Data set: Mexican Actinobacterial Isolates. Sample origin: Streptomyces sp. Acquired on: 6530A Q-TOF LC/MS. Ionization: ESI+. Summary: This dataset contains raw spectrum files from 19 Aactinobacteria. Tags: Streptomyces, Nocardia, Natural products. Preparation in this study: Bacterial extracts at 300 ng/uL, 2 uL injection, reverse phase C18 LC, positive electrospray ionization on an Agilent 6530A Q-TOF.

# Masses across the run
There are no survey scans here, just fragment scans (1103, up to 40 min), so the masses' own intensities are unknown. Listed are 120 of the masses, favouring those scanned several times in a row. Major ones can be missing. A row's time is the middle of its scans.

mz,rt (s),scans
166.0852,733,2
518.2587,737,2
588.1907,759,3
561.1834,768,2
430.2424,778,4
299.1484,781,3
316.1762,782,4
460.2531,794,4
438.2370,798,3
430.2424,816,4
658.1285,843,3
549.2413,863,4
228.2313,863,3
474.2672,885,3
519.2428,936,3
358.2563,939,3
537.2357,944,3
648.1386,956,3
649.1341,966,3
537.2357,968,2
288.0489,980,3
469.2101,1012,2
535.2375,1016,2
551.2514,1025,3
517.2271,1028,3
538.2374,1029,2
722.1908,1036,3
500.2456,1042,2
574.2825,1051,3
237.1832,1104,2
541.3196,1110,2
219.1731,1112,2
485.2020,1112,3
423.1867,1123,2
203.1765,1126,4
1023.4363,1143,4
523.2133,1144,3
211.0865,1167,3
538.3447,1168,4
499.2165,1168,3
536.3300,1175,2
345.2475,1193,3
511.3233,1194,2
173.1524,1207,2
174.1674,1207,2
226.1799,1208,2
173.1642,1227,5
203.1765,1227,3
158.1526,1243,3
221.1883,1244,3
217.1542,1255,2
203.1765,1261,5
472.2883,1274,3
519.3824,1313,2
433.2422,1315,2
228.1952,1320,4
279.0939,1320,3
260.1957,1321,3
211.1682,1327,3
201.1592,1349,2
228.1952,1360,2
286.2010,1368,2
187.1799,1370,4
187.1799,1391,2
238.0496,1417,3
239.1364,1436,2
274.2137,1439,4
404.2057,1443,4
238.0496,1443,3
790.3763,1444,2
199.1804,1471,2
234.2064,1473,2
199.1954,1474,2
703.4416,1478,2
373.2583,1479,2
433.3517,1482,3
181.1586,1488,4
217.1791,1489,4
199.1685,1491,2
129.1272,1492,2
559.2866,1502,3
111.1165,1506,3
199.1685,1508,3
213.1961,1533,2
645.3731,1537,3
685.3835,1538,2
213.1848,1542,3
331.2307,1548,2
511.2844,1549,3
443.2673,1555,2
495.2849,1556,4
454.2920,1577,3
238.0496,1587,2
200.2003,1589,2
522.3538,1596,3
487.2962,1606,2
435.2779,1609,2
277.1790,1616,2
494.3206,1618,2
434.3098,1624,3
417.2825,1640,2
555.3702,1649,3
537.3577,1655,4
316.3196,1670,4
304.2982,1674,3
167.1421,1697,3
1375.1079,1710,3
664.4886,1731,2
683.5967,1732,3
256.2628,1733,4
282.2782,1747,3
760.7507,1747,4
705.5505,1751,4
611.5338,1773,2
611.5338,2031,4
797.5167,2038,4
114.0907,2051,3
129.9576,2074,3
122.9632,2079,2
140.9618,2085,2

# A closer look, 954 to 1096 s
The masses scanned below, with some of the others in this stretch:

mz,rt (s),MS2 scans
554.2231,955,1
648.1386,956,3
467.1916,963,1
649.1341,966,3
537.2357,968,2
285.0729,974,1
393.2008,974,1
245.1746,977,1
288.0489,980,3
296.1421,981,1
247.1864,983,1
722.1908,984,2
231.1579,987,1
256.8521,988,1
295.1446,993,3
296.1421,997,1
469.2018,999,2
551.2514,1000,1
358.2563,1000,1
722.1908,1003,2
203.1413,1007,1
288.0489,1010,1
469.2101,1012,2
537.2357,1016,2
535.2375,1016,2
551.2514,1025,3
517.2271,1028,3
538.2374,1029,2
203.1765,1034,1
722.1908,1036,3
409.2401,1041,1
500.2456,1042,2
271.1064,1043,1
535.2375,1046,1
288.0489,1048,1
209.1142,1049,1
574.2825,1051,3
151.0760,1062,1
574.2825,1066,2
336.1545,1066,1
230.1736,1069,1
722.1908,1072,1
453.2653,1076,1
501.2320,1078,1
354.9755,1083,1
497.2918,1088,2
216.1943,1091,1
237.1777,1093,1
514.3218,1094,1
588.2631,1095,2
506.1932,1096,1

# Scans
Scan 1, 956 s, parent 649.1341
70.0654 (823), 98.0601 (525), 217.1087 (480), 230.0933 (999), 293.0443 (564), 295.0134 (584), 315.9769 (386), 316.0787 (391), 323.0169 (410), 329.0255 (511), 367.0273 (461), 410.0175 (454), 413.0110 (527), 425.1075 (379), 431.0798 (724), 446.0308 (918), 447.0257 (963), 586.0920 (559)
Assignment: By mass alone: 70.0654 C4H8N+. Often a marker: 70.0654 (proline immonium); isomers are possible. No confident formula. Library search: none.

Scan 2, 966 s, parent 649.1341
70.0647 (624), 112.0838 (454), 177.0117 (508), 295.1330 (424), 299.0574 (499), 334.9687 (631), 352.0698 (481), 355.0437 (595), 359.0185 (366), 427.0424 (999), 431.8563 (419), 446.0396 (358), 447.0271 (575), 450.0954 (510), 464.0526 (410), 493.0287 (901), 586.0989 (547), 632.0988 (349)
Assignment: By mass alone: 70.0647 C4H8N+. Often a marker: 70.0647 (proline immonium); isomers are possible. No confident formula. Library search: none.

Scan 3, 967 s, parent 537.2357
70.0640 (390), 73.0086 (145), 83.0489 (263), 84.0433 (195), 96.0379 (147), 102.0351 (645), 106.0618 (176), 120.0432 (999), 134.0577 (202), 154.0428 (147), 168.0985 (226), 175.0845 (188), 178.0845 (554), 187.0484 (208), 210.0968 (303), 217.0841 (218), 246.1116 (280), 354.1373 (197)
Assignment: By mass alone: 70.0640 C4H8N+. Often a marker: 70.0640 (proline immonium); isomers are possible. No confident formula. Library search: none.

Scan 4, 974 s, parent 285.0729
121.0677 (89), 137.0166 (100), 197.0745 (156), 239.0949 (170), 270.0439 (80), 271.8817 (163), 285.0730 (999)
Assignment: Ion formula probably C16H13O5+. A better scan would help confirm this.

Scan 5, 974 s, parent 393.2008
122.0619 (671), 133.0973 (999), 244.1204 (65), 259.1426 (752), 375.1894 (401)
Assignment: [M+H]+ of C20H28N2O6; best candidate, uncertain: Hunanamycin A, Cc1cc2c3c(c1C)C(C)(C)CCn3c(=O)c(=O)n2CC(O)C(O)C(O)CO. (p = 0.56).
Peak assignments: 375.1894 = C20H27N2O5+ loss of H2O; 259.1426 = C15H19N2O2+; 133.0973 = C5H13N2O2+
Candidates for C20H28N2O6 [M+H]+, with the chance of each: Hunanamycin A, Cc1cc2c3c(c1C)C(C)(C)CCn3c(=O)c(=O)n2CC(O)C(O)C(O)CO 56%; Cc1cc2nc(OCC(O)C(O)C(O)CO)c(=O)n3c2c(c1C)C(C)(C)CC3 14%; other 30%

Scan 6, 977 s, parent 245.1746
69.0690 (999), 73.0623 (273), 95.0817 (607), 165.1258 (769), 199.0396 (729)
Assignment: Ion formula probably C13H25O4+. (p = 0.55).
Peak assignments: 165.1258 = C11H17O+; 69.0690 = C5H9+

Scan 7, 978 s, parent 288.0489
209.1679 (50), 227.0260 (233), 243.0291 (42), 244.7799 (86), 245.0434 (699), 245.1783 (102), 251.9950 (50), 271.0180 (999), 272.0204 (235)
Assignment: Neutral losses: HNCO to 245.0434. Candidate ion formulas, none certain: C7H15NO9P+, score 0.11. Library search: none.

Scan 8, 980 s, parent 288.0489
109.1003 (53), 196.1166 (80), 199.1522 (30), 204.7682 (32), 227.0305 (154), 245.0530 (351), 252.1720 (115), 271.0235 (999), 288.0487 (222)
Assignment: Neutral losses: NH3 to 271.0235. Candidate ion formulas, none certain: C15H11FNO2S+, score 0.11. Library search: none.

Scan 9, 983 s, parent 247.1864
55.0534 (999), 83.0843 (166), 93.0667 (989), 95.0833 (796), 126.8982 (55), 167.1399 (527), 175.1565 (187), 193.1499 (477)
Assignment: By mass alone: 83.0843 C6H11+. No confident formula. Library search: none.

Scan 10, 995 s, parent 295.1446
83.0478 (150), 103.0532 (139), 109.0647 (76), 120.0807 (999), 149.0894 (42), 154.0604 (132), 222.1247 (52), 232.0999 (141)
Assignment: Ion formula probably C18H19N2O2+. (p = 0.56).
Peak assignments: 222.1247 = C16H16N+ loss of C2H3NO2; 120.0807 = C8H10N+; 109.0647 = C7H9O+; 103.0532 = C8H7+; 83.0478 = C5H7O+

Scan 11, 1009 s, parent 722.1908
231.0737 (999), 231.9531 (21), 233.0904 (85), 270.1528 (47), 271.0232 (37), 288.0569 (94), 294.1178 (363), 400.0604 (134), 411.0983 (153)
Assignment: No confident formula. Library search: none.

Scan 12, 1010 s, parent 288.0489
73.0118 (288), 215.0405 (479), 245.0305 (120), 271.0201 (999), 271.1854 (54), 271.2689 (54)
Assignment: Neutral losses: NH3 to 271.0201. Candidate ion formulas, none certain: C18H10NOS+, score 0.31; C12H12F2NO3S+, score 0.22; C10H14N3O3S2+, score 0.18. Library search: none.

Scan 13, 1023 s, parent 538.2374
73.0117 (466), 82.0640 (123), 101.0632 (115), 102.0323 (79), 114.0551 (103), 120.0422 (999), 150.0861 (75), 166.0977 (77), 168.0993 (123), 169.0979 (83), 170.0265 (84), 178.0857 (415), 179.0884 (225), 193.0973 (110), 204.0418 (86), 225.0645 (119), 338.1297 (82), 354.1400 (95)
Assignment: Candidate ion formulas, none certain: C29H36N3O5S+, score 0.08. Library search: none.

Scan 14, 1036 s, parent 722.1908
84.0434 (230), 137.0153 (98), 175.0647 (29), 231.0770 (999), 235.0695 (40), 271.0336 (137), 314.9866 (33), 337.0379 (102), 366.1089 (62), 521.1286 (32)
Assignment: No confident formula. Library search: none.

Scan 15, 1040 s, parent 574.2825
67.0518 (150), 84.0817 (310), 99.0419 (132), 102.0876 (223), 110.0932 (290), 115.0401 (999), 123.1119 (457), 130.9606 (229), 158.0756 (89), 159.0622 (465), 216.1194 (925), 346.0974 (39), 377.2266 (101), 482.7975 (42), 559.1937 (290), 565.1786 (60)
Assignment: Ion formula probably C27H44NO12+. A better scan would help confirm this. Some main peaks are unassigned, so the spectrum may be mixed.

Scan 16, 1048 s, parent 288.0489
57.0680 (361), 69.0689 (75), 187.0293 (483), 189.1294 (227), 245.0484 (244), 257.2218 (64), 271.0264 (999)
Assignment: By mass alone: 69.0689 C5H9+, 57.0680 C4H9+. No confident formula. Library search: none.

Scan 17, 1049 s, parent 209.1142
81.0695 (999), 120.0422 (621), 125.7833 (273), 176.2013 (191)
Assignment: Ion formula probably C10H18NaO3+. Some main peaks are unassigned, so the spectrum may be mixed.

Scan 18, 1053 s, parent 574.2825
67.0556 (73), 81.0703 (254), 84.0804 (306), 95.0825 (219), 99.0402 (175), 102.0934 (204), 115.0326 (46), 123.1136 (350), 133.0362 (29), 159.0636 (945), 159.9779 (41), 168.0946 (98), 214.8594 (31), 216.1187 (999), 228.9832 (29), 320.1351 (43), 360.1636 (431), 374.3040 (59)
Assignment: Ion formula probably C27H44NO12+. Some main peaks are unassigned, so the spectrum may be mixed.

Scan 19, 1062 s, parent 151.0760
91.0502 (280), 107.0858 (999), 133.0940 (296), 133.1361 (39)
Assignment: Ion C9H11O2+, likely [M+H]+ of C9H10O2; structure open. (p = 0.93).
Peak assignments: 107.0858 = C8H11+ loss of CO2
Candidates for C9H10O2 [M+H]+, with the chance of each: Hydrocinnamic acid, O=C(O)CCc1ccccc1 42%; methyl bicyclo[2.2.1]hepta-2,5-diene-1-carboxylate, COC(=O)C12C=CC(C=C1)C2 6%; Benzyl acetate, CC(=O)OCc1ccccc1 4%; other 48%

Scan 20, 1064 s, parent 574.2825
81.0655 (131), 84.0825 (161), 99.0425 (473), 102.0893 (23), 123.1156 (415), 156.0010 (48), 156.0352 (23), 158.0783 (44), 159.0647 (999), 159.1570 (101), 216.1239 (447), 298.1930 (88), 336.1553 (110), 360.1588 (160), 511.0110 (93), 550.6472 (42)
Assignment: Ion formula probably C27H44NO12+. (p = 0.78).
Peak assignments: 216.1239 = C10H18NO4+; 159.0647 = C7H11O4+; 123.1156 = C9H15+; 99.0425 = C5H7O2+; 84.0825 = C5H10N+

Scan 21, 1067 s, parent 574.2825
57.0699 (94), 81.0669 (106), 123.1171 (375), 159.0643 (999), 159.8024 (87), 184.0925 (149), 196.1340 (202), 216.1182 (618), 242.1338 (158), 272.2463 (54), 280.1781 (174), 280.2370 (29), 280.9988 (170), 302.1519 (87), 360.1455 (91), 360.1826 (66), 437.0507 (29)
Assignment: Ion formula probably C27H44NO12+. A better scan would help confirm this. (p = 0.76).
Peak assignments: 360.1826 = C13H30NO10+; 360.1455 = C12H26NO11+; 302.1519 = C21H20NO+; 280.1781 = C12H26NO6+; 196.1340 = C11H18NO2+; 159.0643 = C7H11O4+; 123.1171 = C9H15+; 57.0699 = C4H9+

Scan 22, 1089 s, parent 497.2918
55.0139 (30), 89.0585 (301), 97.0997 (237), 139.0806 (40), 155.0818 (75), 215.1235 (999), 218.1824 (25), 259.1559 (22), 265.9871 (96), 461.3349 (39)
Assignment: By mass alone: 97.0997 C7H13+, 89.0585 C4H9O2+. Often a marker: 89.0585 (polyethylene glycol unit); isomers are possible. No confident formula. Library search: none.

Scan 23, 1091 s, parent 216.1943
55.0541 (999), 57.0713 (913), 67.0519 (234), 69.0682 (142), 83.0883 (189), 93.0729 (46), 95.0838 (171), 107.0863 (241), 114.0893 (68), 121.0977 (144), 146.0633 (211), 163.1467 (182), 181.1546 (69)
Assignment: Composition C12H26NO2+; not identified further. (p = 0.96).
Peak assignments: 163.1467 = C12H19+ loss of 2 H2O + NH3; 114.0893 = C6H12NO+; 107.0863 = C8H11+; 95.0838 = C7H11+; 69.0682 = C5H9+; 57.0713 = C4H9+; 55.0541 = C4H7+

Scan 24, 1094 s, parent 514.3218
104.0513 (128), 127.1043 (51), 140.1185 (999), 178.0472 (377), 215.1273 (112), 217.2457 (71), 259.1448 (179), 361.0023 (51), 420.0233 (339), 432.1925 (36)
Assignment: Ion C23H48NO11+, likely [M+NH4]+ of C23H44O11; structure open. A better scan would help confirm this. (p = 0.80).
Peak assignments: 259.1448 = C20H19+; 215.1273 = C11H19O4+
Candidates for C23H44O11 [M+NH4]+, with the chance of each: O=C(O)CCCCCCCC(=O)OCCOCCOCCOCCOCCOCCOCCO (in silico) 12%; O=C(CCCCCCCC(=O)OCCOCCOCCOCCO)OCCOCCOCCO (in silico) 5%; other 83%

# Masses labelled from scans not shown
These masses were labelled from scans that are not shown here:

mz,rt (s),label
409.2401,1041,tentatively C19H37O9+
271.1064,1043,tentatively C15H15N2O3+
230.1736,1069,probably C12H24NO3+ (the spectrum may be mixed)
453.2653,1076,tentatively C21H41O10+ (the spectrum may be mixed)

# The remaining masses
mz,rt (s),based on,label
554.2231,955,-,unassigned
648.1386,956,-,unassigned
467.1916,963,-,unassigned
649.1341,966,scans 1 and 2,unassigned
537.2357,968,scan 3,unassigned
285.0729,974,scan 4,tentatively C16H13O5+
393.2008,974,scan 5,"tentatively Hunanamycin A, C20H28N2O6 [M+H]+"
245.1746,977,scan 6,tentatively C13H25O4+
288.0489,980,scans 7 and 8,unassigned
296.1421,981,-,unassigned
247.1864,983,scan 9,unassigned
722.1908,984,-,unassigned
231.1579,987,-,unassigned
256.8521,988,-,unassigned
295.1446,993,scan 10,tentatively C18H19N2O2+
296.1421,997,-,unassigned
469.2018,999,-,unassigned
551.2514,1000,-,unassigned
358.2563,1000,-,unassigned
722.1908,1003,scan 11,unassigned
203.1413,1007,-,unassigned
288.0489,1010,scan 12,unassigned
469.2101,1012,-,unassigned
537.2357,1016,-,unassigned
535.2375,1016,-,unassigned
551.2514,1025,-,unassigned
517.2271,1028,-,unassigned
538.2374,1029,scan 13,unassigned
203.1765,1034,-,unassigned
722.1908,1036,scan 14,unassigned
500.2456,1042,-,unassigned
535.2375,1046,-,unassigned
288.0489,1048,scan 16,unassigned
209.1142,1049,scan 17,tentatively C10H18NaO3+ (the spectrum may be mixed)
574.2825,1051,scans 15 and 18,tentatively C27H44NO12+ (the spectrum may be mixed)
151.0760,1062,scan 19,probably C9H10O2 [M+H]+
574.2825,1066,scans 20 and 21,tentatively C27H44NO12+
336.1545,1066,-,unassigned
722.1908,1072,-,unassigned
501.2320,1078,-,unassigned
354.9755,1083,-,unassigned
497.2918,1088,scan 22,unassigned
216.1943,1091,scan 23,C12H26NO2+
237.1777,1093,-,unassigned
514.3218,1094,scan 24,probably C23H44O11 [M+NH4]+
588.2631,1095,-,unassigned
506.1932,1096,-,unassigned